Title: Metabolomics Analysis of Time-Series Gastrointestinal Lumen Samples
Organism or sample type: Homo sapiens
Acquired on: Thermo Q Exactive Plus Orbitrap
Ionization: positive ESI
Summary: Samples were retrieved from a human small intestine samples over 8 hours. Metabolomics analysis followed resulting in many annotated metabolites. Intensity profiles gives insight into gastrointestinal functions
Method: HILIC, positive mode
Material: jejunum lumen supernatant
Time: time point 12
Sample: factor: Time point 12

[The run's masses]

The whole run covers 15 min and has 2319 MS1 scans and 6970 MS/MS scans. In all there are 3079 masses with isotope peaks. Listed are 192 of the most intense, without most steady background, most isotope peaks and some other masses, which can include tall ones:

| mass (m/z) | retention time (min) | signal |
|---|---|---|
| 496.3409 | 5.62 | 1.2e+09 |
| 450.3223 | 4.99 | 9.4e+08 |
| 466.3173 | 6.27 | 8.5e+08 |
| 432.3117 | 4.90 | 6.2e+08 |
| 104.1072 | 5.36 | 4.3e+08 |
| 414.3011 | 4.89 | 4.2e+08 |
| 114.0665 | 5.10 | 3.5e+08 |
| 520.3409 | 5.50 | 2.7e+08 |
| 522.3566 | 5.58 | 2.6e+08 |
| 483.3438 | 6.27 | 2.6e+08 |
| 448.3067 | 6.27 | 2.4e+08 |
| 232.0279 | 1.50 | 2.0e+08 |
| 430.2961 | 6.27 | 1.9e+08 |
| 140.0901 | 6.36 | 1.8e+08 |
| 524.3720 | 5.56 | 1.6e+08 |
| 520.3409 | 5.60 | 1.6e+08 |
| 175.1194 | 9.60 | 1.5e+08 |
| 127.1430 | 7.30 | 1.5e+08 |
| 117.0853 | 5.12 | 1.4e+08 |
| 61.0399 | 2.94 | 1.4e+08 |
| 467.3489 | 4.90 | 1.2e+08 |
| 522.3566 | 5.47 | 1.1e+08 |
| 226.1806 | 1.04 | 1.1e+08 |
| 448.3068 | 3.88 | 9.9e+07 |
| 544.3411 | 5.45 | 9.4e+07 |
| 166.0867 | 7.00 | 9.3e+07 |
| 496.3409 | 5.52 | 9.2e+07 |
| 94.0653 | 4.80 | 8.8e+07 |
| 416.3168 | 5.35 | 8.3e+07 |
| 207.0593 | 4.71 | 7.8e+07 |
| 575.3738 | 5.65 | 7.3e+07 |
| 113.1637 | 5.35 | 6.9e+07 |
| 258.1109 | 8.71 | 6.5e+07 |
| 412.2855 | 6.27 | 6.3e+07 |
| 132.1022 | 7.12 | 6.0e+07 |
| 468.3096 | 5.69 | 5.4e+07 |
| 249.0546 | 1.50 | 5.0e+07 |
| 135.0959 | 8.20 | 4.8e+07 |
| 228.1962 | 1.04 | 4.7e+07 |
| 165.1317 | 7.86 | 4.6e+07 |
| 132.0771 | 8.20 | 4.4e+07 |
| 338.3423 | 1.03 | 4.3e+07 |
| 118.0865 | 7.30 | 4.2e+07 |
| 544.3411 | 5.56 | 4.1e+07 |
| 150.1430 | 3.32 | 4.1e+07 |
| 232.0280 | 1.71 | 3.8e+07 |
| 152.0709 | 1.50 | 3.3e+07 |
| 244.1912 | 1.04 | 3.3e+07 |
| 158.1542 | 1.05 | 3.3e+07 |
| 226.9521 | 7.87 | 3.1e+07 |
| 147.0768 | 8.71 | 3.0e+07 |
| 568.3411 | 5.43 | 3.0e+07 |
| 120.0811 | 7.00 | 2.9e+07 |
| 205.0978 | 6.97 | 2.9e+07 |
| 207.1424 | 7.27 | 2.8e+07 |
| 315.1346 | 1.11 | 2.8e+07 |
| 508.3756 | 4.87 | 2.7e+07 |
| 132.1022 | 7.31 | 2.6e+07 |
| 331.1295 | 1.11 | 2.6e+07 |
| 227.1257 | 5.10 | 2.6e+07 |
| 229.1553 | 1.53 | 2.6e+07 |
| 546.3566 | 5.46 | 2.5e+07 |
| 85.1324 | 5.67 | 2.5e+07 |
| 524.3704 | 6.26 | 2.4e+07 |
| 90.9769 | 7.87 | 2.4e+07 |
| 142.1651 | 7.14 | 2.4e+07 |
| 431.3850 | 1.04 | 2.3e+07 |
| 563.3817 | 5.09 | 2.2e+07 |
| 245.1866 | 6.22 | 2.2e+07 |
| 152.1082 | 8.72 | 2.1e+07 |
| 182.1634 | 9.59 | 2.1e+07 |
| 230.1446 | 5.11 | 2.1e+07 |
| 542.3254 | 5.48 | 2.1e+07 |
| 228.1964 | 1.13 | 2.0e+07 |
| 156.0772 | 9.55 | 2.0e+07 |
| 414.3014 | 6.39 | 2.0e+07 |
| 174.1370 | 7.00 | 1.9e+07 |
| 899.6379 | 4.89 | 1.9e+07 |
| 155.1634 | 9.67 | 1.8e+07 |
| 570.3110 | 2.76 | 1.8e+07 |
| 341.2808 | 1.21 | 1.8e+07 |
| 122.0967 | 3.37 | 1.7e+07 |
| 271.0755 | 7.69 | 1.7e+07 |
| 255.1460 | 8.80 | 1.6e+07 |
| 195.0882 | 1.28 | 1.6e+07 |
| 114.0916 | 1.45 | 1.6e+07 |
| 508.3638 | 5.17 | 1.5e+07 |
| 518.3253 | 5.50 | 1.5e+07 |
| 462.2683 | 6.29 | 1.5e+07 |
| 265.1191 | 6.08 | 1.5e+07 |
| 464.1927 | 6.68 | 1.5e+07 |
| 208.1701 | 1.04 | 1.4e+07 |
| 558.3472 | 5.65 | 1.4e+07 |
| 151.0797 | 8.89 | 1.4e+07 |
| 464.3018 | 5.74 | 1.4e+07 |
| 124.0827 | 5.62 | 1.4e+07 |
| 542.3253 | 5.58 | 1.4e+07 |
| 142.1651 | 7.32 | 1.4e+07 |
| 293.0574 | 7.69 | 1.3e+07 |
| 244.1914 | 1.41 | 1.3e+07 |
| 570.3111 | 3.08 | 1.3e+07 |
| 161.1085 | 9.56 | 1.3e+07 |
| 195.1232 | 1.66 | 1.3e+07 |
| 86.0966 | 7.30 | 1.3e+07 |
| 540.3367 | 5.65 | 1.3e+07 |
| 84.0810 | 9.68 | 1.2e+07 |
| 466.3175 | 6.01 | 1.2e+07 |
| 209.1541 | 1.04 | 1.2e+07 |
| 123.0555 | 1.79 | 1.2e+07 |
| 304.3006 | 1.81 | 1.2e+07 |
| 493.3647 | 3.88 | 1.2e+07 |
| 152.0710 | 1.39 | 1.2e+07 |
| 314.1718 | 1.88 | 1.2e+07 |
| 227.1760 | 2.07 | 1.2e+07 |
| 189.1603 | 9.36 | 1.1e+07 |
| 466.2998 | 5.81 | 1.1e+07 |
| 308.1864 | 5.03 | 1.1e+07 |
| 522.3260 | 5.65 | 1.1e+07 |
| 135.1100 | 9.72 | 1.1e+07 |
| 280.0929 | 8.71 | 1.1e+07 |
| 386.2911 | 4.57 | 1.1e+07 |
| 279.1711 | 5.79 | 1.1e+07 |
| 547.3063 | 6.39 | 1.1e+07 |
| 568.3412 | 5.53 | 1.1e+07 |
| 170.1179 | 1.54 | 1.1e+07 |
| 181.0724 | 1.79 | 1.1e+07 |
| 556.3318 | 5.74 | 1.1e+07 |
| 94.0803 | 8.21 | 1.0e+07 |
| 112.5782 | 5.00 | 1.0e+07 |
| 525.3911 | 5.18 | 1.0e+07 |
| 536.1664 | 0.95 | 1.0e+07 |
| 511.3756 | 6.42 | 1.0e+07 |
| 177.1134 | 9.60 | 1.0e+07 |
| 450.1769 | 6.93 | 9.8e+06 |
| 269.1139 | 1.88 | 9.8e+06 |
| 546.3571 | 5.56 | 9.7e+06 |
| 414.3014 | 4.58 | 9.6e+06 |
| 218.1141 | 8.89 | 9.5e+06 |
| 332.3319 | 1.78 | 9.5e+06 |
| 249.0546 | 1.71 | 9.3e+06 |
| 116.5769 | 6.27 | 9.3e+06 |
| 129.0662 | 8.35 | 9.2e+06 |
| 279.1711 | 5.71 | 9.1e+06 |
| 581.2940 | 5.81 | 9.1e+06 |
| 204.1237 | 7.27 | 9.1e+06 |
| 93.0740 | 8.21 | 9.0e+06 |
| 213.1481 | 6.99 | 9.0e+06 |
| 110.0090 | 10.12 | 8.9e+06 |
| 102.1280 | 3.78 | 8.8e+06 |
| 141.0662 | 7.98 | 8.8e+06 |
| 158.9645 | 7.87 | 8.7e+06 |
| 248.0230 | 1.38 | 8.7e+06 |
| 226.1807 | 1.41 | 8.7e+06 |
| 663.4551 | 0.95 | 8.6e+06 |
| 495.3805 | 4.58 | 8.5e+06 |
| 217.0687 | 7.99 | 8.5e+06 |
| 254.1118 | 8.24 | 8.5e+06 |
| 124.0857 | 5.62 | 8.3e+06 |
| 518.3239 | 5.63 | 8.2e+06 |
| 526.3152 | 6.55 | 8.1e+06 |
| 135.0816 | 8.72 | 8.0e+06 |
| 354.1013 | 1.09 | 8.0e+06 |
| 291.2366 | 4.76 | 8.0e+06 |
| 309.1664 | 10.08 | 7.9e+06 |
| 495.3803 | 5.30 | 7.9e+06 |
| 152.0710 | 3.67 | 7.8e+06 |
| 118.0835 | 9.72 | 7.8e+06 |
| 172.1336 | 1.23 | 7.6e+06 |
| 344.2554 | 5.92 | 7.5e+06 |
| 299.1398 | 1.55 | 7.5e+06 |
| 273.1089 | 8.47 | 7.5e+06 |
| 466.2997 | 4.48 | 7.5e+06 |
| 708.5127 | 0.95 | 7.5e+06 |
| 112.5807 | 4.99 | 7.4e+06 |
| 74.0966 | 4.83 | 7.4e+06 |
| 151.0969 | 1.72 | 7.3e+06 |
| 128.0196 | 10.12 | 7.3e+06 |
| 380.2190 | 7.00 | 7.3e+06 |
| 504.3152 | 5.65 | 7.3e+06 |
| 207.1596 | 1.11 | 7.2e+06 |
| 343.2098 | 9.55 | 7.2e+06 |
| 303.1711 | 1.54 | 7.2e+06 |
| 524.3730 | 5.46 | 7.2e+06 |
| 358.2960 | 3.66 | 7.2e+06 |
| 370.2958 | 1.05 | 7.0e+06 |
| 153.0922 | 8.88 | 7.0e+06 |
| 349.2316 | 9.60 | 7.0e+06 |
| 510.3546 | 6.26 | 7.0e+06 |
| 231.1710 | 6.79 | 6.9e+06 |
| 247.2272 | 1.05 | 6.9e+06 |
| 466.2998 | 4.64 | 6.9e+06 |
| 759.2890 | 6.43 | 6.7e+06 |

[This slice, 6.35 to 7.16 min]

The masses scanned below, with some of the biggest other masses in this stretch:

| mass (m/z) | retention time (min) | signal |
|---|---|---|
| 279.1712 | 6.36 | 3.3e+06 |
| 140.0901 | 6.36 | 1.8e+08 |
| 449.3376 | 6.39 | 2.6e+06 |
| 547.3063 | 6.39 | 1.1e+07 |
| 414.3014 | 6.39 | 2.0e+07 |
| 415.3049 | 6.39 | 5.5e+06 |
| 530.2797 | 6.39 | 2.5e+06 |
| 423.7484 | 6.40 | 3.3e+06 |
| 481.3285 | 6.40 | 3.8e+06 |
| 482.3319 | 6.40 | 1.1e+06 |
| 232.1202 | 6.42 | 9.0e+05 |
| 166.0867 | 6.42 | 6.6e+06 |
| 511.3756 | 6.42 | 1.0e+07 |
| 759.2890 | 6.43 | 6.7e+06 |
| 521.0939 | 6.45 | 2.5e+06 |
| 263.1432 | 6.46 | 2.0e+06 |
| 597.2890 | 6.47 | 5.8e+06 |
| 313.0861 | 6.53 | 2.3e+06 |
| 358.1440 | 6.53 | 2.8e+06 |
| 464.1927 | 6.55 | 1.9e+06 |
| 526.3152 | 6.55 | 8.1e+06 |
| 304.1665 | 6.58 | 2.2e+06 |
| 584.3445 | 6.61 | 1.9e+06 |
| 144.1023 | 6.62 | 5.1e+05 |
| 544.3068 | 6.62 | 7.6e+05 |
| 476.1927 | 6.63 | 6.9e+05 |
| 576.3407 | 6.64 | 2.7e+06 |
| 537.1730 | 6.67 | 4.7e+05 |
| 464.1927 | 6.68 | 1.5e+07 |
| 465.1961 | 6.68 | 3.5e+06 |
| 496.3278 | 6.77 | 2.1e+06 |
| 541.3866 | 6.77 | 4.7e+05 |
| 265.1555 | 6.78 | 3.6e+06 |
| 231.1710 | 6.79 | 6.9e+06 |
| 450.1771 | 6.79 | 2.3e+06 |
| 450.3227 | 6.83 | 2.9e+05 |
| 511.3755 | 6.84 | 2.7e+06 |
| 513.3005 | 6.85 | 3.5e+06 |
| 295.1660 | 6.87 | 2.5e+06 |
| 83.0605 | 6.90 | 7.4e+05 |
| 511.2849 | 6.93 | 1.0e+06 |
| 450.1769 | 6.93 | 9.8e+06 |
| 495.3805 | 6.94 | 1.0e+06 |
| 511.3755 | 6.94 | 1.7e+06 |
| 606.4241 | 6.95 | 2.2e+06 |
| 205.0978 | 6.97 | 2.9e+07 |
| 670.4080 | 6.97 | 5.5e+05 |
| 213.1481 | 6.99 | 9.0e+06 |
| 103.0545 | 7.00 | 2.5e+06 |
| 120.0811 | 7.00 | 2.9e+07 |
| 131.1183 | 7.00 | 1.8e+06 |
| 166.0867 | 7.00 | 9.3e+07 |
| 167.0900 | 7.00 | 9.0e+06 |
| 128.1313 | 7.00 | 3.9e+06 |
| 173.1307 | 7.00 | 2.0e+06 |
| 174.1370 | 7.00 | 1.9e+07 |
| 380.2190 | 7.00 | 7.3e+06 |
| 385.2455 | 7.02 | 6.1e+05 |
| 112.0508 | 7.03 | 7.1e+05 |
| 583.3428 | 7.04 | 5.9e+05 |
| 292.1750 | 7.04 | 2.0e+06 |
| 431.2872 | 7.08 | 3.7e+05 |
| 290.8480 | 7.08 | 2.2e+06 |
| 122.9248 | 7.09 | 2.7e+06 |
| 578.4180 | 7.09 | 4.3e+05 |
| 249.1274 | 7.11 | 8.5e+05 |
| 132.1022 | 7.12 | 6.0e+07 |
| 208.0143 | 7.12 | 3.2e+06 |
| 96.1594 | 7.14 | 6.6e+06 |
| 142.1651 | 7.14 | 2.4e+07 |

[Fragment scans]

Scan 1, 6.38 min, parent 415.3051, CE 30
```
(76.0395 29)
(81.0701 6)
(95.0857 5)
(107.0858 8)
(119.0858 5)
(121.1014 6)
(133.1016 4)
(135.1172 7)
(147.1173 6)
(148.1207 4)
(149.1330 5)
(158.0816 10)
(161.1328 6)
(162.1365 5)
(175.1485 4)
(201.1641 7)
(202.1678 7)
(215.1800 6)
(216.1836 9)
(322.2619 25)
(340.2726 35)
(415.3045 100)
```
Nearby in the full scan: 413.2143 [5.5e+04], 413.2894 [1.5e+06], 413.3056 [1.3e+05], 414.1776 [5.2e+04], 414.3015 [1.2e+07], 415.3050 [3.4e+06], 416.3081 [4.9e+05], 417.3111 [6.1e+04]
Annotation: Best ion formula, uncertain: C23H43O6+. Possibly formed in the source.

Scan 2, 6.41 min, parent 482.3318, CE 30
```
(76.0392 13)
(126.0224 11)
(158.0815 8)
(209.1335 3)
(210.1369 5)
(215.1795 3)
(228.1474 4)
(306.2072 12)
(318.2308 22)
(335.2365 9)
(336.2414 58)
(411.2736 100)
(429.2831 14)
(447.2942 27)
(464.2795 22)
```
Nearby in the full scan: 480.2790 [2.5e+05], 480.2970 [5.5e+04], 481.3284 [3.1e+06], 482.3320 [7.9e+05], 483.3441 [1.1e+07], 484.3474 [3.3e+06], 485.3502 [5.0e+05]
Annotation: The ion is C26H45N2O6+. What was isolated is the M+1 isotope of that ion.

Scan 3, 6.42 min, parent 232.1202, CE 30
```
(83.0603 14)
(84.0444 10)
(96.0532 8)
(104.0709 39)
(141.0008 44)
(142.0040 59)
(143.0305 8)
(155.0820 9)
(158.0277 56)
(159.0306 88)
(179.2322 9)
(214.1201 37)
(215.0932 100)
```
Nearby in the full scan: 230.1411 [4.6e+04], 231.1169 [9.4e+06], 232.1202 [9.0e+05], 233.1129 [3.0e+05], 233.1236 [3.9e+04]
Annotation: Precursor loses NH3 to 215.0932. Fragments with one fitting formula: 155.0820 C7H11N2O2+, 84.0444 C4H6NO+, 83.0603 C4H7N2+.

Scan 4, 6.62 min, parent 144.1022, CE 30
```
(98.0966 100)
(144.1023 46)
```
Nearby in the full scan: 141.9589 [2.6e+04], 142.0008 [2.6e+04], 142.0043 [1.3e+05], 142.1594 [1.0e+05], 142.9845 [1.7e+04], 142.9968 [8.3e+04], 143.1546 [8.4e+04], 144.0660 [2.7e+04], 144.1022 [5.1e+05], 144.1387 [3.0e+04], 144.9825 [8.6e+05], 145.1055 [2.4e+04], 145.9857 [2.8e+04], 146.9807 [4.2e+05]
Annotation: The ion is C7H14NO2+. A better scan would help confirm this. Estimated probability 0.97.
Annotated peaks:
- 144.1023: precursor
- 98.0966: C6H12N+ (CH2O2 lost)

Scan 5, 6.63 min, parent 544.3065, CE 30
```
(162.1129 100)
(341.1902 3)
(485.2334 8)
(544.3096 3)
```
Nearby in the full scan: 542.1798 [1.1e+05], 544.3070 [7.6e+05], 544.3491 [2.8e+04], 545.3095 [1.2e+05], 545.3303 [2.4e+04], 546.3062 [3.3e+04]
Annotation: Ranked ion formulas (unconfirmed): C34H42NO5+, score 0.58. Assuming C34H42NO5+: assigned ions: 485.2334 C31H33O5+, 162.1129 C7H16NO3+.

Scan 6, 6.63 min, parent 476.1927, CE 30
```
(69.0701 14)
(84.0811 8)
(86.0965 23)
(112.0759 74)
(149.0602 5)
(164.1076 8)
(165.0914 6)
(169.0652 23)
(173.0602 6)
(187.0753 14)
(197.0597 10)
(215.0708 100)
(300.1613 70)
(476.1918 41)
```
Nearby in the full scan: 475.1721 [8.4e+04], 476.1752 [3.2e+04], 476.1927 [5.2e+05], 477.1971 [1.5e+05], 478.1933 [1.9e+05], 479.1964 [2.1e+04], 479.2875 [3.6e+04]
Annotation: C24H30NO9+; most likely C24H29NO9 as [M+H]+. No structure assigned. Estimated probability 0.85.
Annotated peaks:
- 476.1918: precursor
- 215.0708: C13H11O3+
- 197.0597: C13H9O2+
- 187.0753: C12H11O2+
- 173.0602: C11H9O2+
- 169.0652: C12H9O+
- 165.0914: C10H13O2+
- 164.1076: C10H14NO+
- 149.0602: C9H9O2+
- 112.0759: C6H10NO+
- 86.0965: C5H12N+
- 84.0811: C5H10N+
- 69.0701: C5H9+

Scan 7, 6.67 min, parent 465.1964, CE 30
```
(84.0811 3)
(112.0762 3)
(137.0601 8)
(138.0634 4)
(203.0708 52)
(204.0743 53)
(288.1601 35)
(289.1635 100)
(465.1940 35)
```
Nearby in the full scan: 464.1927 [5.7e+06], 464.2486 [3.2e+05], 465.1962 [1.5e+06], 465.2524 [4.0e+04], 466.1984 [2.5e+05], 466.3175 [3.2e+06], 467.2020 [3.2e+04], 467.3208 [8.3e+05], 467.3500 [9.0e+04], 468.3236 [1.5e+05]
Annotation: The ion is C23H30NO9+. What was isolated is the M+1 isotope of that ion.

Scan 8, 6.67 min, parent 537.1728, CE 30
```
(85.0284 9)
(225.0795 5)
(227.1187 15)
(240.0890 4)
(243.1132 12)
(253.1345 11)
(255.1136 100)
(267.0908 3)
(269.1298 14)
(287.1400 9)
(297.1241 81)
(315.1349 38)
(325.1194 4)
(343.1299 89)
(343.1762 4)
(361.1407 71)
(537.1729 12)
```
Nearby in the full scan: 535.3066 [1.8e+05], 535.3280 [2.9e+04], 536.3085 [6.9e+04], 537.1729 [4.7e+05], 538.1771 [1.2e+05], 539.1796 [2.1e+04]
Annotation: Precursor loses C6H8O6 to 361.1407. Ranked ion formulas (unconfirmed): C24H29N2O12+, score 0.79. Assuming C24H29N2O12+: fragment formulas: 361.1407 C18H21N2O6+, 343.1299 C18H19N2O5+, 325.1194 C18H17N2O4+, 315.1349 C17H19N2O4+, 297.1241 C17H17N2O3+, 287.1400 C16H19N2O3+, 269.1298 C16H17N2O2+, 255.1136 C15H15N2O2+, 253.1345 C16H17N2O+, 243.1132 C14H15N2O2+, 227.1187 C14H15N2O+, 85.0284 C4H5O2+.

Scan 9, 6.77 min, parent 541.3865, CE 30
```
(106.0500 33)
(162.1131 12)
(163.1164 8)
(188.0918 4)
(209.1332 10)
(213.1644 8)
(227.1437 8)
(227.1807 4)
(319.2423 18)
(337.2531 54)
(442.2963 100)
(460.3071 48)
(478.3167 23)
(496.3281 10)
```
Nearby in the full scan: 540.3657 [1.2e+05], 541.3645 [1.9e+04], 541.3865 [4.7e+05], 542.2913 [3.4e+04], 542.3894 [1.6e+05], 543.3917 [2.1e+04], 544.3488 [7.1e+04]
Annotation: Fragments with one fitting formula: 162.1131 C7H16NO3+, 106.0500 C3H8NO3+. Ranked ion formulas (unconfirmed): C29H53N2O7+, score 0.48.

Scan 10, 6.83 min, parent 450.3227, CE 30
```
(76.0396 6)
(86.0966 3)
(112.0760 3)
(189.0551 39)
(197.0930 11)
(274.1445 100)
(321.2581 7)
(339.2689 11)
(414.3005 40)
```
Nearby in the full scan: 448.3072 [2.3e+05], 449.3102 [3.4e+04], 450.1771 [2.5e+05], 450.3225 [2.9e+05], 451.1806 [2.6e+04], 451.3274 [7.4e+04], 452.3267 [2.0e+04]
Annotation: The ion is C26H44NO5+.

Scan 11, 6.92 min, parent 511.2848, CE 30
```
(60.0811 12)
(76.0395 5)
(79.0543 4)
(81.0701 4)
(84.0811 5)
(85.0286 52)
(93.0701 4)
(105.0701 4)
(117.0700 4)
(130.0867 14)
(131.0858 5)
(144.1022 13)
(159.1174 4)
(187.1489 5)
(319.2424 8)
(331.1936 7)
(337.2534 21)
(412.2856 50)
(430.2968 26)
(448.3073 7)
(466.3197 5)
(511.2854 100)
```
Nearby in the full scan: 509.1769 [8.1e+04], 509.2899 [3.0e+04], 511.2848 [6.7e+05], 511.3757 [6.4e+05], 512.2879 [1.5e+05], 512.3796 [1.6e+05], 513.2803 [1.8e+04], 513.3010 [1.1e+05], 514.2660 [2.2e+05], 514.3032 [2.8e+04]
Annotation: Fragments with one fitting formula: 159.1174 C12H15+, 144.1022 C7H14NO2+, 131.0858 C10H11+, 130.0867 C6H12NO2+, 117.0700 C9H9+, 105.0701 C8H9+, 93.0701 C7H9+, 85.0286 C4H5O2+, 84.0811 C5H10N+, 81.0701 C6H9+, 79.0543 C6H7+, 76.0395 C2H6NO2+, 60.0811 C3H10N+.

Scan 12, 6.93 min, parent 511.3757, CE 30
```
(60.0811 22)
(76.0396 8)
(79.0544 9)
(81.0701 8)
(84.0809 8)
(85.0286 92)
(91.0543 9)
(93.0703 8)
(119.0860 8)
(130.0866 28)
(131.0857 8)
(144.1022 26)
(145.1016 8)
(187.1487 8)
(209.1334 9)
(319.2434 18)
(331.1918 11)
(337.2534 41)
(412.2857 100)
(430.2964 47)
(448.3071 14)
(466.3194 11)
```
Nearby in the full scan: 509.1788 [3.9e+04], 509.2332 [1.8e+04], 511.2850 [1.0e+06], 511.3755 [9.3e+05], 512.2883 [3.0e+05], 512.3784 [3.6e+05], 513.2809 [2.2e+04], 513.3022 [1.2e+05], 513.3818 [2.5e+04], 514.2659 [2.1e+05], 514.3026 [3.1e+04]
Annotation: Best ion formula, uncertain: C28H51N2O6+. Estimated probability 0.69. The spectrum may be mixed.
Annotated peaks:
- 448.3071: C26H42NO5+
- 430.2964: C26H40NO4+
- 412.2857: C26H38NO3+
- 209.1334: C16H17+
- 187.1487: C14H19+
- 145.1016: C11H13+
- 144.1022: C7H14NO2+
- 131.0857: C10H11+
- 130.0866: C6H12NO2+
- 119.0860: C9H11+
- 93.0703: C7H9+
- 91.0543: C7H7+
- 85.0286: C4H5O2+
- 84.0809: C5H10N+
- 81.0701: C6H9+
- 79.0544: C6H7+
- 76.0396: C2H6NO2+
- 60.0811: C3H10N+

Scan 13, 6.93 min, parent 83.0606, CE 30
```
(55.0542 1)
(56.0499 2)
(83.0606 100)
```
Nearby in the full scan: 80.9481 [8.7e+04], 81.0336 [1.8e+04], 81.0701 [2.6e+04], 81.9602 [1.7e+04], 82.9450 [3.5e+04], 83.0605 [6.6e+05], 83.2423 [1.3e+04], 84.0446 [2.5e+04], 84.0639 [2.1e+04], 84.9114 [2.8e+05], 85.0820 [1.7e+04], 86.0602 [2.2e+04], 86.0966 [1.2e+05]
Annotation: C4H7N2+; most likely C4H6N2 as [M+H]+. No structure assigned. A better scan would help confirm this. Estimated probability 0.82.
Candidates for C4H6N2 [M+H]+, with the chance of each:
- 0.29 Fomepizole, Cc1cn[nH]c1
- 0.09 2-Methylimidazole, Cc1ncc[nH]1
- 0.07 1-Methylimidazole, Cn1ccnc1
- 0.55 not listed
Annotated peaks:
- 83.0606: precursor
- 56.0499: C3H6N+ (HCN lost)

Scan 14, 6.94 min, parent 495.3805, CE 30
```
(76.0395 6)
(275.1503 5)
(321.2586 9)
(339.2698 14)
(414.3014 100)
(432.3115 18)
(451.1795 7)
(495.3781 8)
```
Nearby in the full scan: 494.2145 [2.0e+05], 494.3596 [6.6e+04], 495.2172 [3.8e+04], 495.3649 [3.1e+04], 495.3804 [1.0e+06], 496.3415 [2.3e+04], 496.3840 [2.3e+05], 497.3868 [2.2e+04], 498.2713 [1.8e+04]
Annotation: C28H51N2O5+; most likely C28H47NO5 as [M+NH4]+. No structure assigned. Estimated probability 0.73. Class: Steroids and steroid derivatives.
Candidates for C28H47NO5 [M+NH4]+, with the chance of each:
- 0.06 CCOC(=O)CNC(=O)CCC(C)C1CCC2C3CCC4CC(O)CCC4(C)C3CC(O)C12C
- 0.06 CCOC(=O)CNC(=O)CCC(C)C1CCC2C3C(O)CC4CC(O)CCC4(C)C3CCC12C
- 0.03 CCOC1CCC2(C)C(C1)CC(O)C1C2CCC2(C)C(C(C)CCC(=O)NCC(=O)O)CCC12 (in silico)
- 0.85 not listed
Annotated peaks:
- 495.3781: precursor
- 432.3115: C26H42NO4+
- 414.3014: C26H40NO3+
- 76.0395: C2H6NO2+

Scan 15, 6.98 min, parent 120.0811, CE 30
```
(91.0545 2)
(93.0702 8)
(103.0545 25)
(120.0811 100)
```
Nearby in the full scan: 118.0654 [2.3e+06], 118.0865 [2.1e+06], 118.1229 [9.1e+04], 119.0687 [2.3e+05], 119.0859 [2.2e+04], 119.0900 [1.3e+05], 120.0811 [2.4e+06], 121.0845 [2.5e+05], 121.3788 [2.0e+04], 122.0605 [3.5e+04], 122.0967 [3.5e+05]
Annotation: The ion is C8H10N+. Possibly formed in the source. Estimated probability 1.00.
Annotated peaks:
- 120.0811: precursor
- 103.0545: C8H7+ (NH3 lost)
- 93.0702: C7H9+ (HCN lost)
- 91.0545: C7H7+ (CH3N lost)

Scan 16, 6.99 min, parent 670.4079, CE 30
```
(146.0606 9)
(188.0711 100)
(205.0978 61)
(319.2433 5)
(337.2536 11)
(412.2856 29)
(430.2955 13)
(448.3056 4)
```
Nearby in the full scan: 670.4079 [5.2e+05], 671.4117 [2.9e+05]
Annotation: The ion is C37H56N3O8+. Estimated probability 0.91. Class: Steroids and steroid derivatives.
Annotated peaks:
- 430.2955: C26H40NO4+
- 412.2856: C26H38NO3+
- 337.2536: C24H33O+
- 319.2433: C24H31+
- 205.0978: C11H13N2O2+
- 188.0711: C11H10NO2+
- 146.0606: C9H8NO+

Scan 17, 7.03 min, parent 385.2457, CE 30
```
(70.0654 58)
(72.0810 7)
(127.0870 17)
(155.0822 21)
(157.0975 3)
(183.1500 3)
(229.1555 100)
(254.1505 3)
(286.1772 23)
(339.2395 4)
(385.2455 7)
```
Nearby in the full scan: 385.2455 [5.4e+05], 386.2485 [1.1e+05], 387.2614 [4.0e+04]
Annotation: C18H33N4O5+; most likely C18H32N4O5 as [M+H]+. No structure assigned. Estimated probability 0.95. Class: Polypeptides.
Candidates for C18H32N4O5 [M+H]+, with the chance of each:
- 0.12 CCC(C)C(NC(=O)C1CCCN1C(=O)CNC(=O)C(N)C(C)C)C(=O)O (in silico)
- 0.07 CC(C)CC(NC(=O)C1CCCN1C(=O)CNC(=O)C(N)C(C)C)C(=O)O (in silico)
- 0.81 not listed
Annotated peaks:
- 385.2455: precursor
- 286.1772: C13H24N3O4+ (C5H9NO lost)
- 229.1555: C11H21N2O3+
- 155.0822: C7H11N2O2+
- 127.0870: C6H11N2O+
- 72.0810: C4H10N+
- 70.0654: C4H8N+

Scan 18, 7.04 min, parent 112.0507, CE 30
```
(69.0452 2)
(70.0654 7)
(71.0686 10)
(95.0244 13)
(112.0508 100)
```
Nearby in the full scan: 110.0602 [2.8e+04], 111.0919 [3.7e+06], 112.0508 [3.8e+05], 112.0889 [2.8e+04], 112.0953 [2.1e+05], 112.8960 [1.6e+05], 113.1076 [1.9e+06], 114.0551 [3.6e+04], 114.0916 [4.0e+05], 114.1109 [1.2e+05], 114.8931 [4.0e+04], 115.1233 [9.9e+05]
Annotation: C4H6N3O+; most likely C4H5N3O as [M+H]+. No structure assigned.

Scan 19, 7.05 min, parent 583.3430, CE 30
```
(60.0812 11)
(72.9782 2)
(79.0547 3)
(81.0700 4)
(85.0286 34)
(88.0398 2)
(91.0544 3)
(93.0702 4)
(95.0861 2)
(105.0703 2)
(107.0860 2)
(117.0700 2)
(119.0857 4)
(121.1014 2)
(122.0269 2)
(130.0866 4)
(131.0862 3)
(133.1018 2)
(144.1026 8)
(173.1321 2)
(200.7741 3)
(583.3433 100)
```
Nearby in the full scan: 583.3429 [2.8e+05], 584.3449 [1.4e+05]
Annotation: Fragments with one fitting formula: 144.1026 C7H14NO2+, 133.1018 C10H13+, 131.0862 C10H11+, 130.0866 C6H12NO2+, 121.1014 C9H13+, 119.0857 C9H11+, 117.0700 C9H9+, 107.0860 C8H11+, 105.0703 C8H9+, 95.0861 C7H11+, 93.0702 C7H9+, 91.0544 C7H7+, 88.0398 C3H6NO2+, 85.0286 C4H5O2+, 81.0700 C6H9+, 79.0547 C6H7+, 60.0812 C3H10N+. Ranked ion formulas (unconfirmed): C30H51N2O7S+, score 0.46.

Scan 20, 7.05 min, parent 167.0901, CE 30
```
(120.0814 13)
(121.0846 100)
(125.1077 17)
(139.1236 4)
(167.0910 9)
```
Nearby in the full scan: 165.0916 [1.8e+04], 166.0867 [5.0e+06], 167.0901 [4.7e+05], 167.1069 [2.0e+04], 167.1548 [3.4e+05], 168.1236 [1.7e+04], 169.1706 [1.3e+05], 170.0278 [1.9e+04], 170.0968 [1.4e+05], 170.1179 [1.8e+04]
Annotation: The ion is C9H12NO2+. What was isolated is the M+1 isotope of that ion.

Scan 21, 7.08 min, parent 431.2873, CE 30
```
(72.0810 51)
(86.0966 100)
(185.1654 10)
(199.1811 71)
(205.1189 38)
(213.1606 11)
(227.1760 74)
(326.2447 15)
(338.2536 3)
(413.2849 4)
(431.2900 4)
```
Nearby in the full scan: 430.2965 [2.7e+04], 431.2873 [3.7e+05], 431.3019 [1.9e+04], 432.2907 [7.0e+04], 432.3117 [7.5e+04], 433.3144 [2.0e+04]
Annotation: C20H39N4O6+; most likely C20H38N4O6 as [M+H]+. No structure assigned. Estimated probability 1.00. Class: Polypeptides.
Annotated peaks:
- 431.2900: precursor
- 326.2447: C17H32N3O3+
- 227.1760: C12H23N2O2+
- 213.1606: C11H21N2O2+
- 205.1189: C8H17N2O4+
- 199.1811: C11H23N2O+
- 185.1654: C10H21N2O+
- 86.0966: C5H12N+
- 72.0810: C4H10N+

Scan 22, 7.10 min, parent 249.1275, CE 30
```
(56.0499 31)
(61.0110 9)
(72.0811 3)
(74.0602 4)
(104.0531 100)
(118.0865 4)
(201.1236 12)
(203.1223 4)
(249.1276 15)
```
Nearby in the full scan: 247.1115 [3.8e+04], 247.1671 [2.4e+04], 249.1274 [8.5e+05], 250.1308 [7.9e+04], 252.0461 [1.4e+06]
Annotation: [M+H]+ of met-val (C10H20N2O3S); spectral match. CSCCC(N)C(=O)NC(C(=O)O)C(C)C.
Annotated peaks:
- 249.1276: precursor
- 203.1223: C9H19N2OS+ (CH2O2 lost)
- 201.1236: C9H17N2O3+ (CH4S lost)
- 118.0865: C5H12NO2+ (piece *NC(C(=O)O)C(C)C)
- 104.0531: C4H10NS+ (piece *C(N)CCSC)
- 74.0602: C3H8NO+
- 72.0811: C4H10N+ valine immonium
- 61.0110: C2H5S+
- 56.0499: C3H6N+

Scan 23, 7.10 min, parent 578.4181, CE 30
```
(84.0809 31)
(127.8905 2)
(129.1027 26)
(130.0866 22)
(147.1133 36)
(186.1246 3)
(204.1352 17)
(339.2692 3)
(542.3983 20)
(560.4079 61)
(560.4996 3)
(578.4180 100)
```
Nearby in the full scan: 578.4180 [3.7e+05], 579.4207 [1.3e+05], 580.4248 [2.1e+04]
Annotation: Tentatively CC(CCC(=O)NCC(=O)NC(CCCCN)C(=O)O)C1CCC2C3CCC4CC(O)CCC4(C)C3CC(O)C12C or a related isomer (C32H55N3O6, [M+H]+). Estimated probability 0.51. Class: Steroids and steroid derivatives.
Candidates for C32H55N3O6 [M+H]+, with the chance of each:
- 0.15 CC(CCC(=O)NCC(=O)NC(CCCCN)C(=O)O)C1CCC2C3CCC4CC(O)CCC4(C)C3CC(O)C12C
- 0.09 CC(CCC(=O)NCC(=O)O)C1CCC2C3C(O)CC4CC(NC(CCCCN)C(=O)O)CCC4(C)C3CCC12C
- 0.03 CC(CCC(=O)NCC(=O)NC(CCCCN)C(=O)O)C1CCC2C3CC(O)C4CC(O)CCC4(C)C3CCC12C (in silico)
- 0.03 CC(CCC(=O)NCC(=O)NC(CCCCN)C(=O)O)C1CCC2C3C(O)CC4CC(O)CCC4(C)C3CCC12C (in silico)
- 0.70 not listed
Annotated peaks:
- 578.4180: precursor
- 560.4079: C32H54N3O5+ (H2O lost)
- 339.2692: C24H35O+
- 204.1352: C8H18N3O3+
- 186.1246: C8H16N3O2+
- 147.1133: C6H15N2O2+
- 130.0866: C6H12NO2+
- 129.1027: C6H13N2O+
- 84.0809: C5H10N+

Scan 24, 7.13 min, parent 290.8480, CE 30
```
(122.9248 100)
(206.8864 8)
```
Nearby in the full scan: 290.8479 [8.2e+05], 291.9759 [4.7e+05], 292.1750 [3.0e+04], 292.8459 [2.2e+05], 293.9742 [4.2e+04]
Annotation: Reads as inorganic or metal-containing ion. Estimated probability 0.65.

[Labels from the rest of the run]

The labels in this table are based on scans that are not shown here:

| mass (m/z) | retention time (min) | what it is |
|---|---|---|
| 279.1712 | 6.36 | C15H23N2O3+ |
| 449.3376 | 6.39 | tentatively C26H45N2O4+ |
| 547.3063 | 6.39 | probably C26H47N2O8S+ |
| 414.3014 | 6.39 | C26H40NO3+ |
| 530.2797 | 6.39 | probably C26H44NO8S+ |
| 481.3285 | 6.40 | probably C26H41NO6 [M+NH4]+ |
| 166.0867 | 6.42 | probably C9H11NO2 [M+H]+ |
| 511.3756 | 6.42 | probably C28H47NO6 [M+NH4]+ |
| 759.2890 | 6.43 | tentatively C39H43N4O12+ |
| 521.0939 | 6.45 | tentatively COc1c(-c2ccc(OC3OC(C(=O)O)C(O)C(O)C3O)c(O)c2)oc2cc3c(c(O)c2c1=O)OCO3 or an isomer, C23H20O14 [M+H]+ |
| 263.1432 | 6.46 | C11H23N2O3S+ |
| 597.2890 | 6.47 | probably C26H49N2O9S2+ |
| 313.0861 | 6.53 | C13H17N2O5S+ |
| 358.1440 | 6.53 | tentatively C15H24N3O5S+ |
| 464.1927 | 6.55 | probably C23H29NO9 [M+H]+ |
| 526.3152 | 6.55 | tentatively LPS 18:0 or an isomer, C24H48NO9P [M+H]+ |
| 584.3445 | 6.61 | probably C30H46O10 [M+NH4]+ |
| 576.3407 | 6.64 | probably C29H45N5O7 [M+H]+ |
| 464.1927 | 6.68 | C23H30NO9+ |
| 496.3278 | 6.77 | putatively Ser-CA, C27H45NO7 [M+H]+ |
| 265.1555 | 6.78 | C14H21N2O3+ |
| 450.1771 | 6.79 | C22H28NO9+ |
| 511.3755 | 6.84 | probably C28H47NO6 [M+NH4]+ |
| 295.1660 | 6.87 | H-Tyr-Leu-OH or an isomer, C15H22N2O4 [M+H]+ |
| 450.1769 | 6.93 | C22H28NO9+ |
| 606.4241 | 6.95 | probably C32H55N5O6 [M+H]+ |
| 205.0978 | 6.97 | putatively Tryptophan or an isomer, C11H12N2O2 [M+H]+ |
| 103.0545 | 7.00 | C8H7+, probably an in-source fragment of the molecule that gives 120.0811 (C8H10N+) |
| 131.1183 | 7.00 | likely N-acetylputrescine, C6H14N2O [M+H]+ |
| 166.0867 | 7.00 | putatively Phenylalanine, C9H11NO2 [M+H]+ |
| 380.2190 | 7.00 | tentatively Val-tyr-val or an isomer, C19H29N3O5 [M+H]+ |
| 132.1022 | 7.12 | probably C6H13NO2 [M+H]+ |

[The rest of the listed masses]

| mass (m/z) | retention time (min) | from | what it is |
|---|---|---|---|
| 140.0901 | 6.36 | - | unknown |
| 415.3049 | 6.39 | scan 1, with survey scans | probably an isotope peak of 414.3014, and not the ion that its scan alone suggests |
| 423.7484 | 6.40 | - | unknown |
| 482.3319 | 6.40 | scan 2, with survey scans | probably an isotope peak of 481.3285 |
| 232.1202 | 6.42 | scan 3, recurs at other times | unknown (perhaps background, or a peak's tail) |
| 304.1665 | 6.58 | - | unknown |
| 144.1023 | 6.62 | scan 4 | probably C7H14NO2+ |
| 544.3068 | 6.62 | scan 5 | unknown |
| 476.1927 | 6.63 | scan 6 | probably C24H29NO9 [M+H]+ |
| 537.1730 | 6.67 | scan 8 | unknown |
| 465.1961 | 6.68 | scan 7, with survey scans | probably an isotope peak of 464.1927 |
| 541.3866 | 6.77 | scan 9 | unknown |
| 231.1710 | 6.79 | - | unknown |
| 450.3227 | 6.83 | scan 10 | probably C26H44NO5+ |
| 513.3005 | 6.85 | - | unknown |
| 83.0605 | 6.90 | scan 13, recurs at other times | probably C4H6N2 [M+H]+ (perhaps background, or a peak's tail) |
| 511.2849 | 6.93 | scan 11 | unknown |
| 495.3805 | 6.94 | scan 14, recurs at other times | probably C28H47NO5 [M+NH4]+ (perhaps background, or a peak's tail) |
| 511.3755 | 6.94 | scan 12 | tentatively C28H51N2O6+ (the spectrum may be mixed) |
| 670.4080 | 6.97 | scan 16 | C37H56N3O8+ |
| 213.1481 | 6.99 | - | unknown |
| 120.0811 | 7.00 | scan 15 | C8H10N+ |
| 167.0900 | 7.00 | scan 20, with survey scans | probably an isotope peak of 166.0867 |
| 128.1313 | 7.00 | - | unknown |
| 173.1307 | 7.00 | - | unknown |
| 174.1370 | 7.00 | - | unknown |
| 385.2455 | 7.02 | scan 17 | probably C18H32N4O5 [M+H]+ |
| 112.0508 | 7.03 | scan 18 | probably C4H5N3O [M+H]+ |
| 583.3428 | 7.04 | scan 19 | unknown |
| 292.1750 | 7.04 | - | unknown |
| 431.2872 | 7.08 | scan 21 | probably C20H38N4O6 [M+H]+ |
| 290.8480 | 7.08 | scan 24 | probably an inorganic or metal-containing ion |
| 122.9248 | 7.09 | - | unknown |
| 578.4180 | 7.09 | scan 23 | tentatively CC(CCC(=O)NCC(=O)NC(CCCCN)C(=O)O)C1CCC2C3CCC4CC(O)CCC4(C)C3CC(O)C12C or an isomer, C32H55N3O6 [M+H]+ |
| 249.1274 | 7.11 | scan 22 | putatively met-val, C10H20N2O3S [M+H]+ |
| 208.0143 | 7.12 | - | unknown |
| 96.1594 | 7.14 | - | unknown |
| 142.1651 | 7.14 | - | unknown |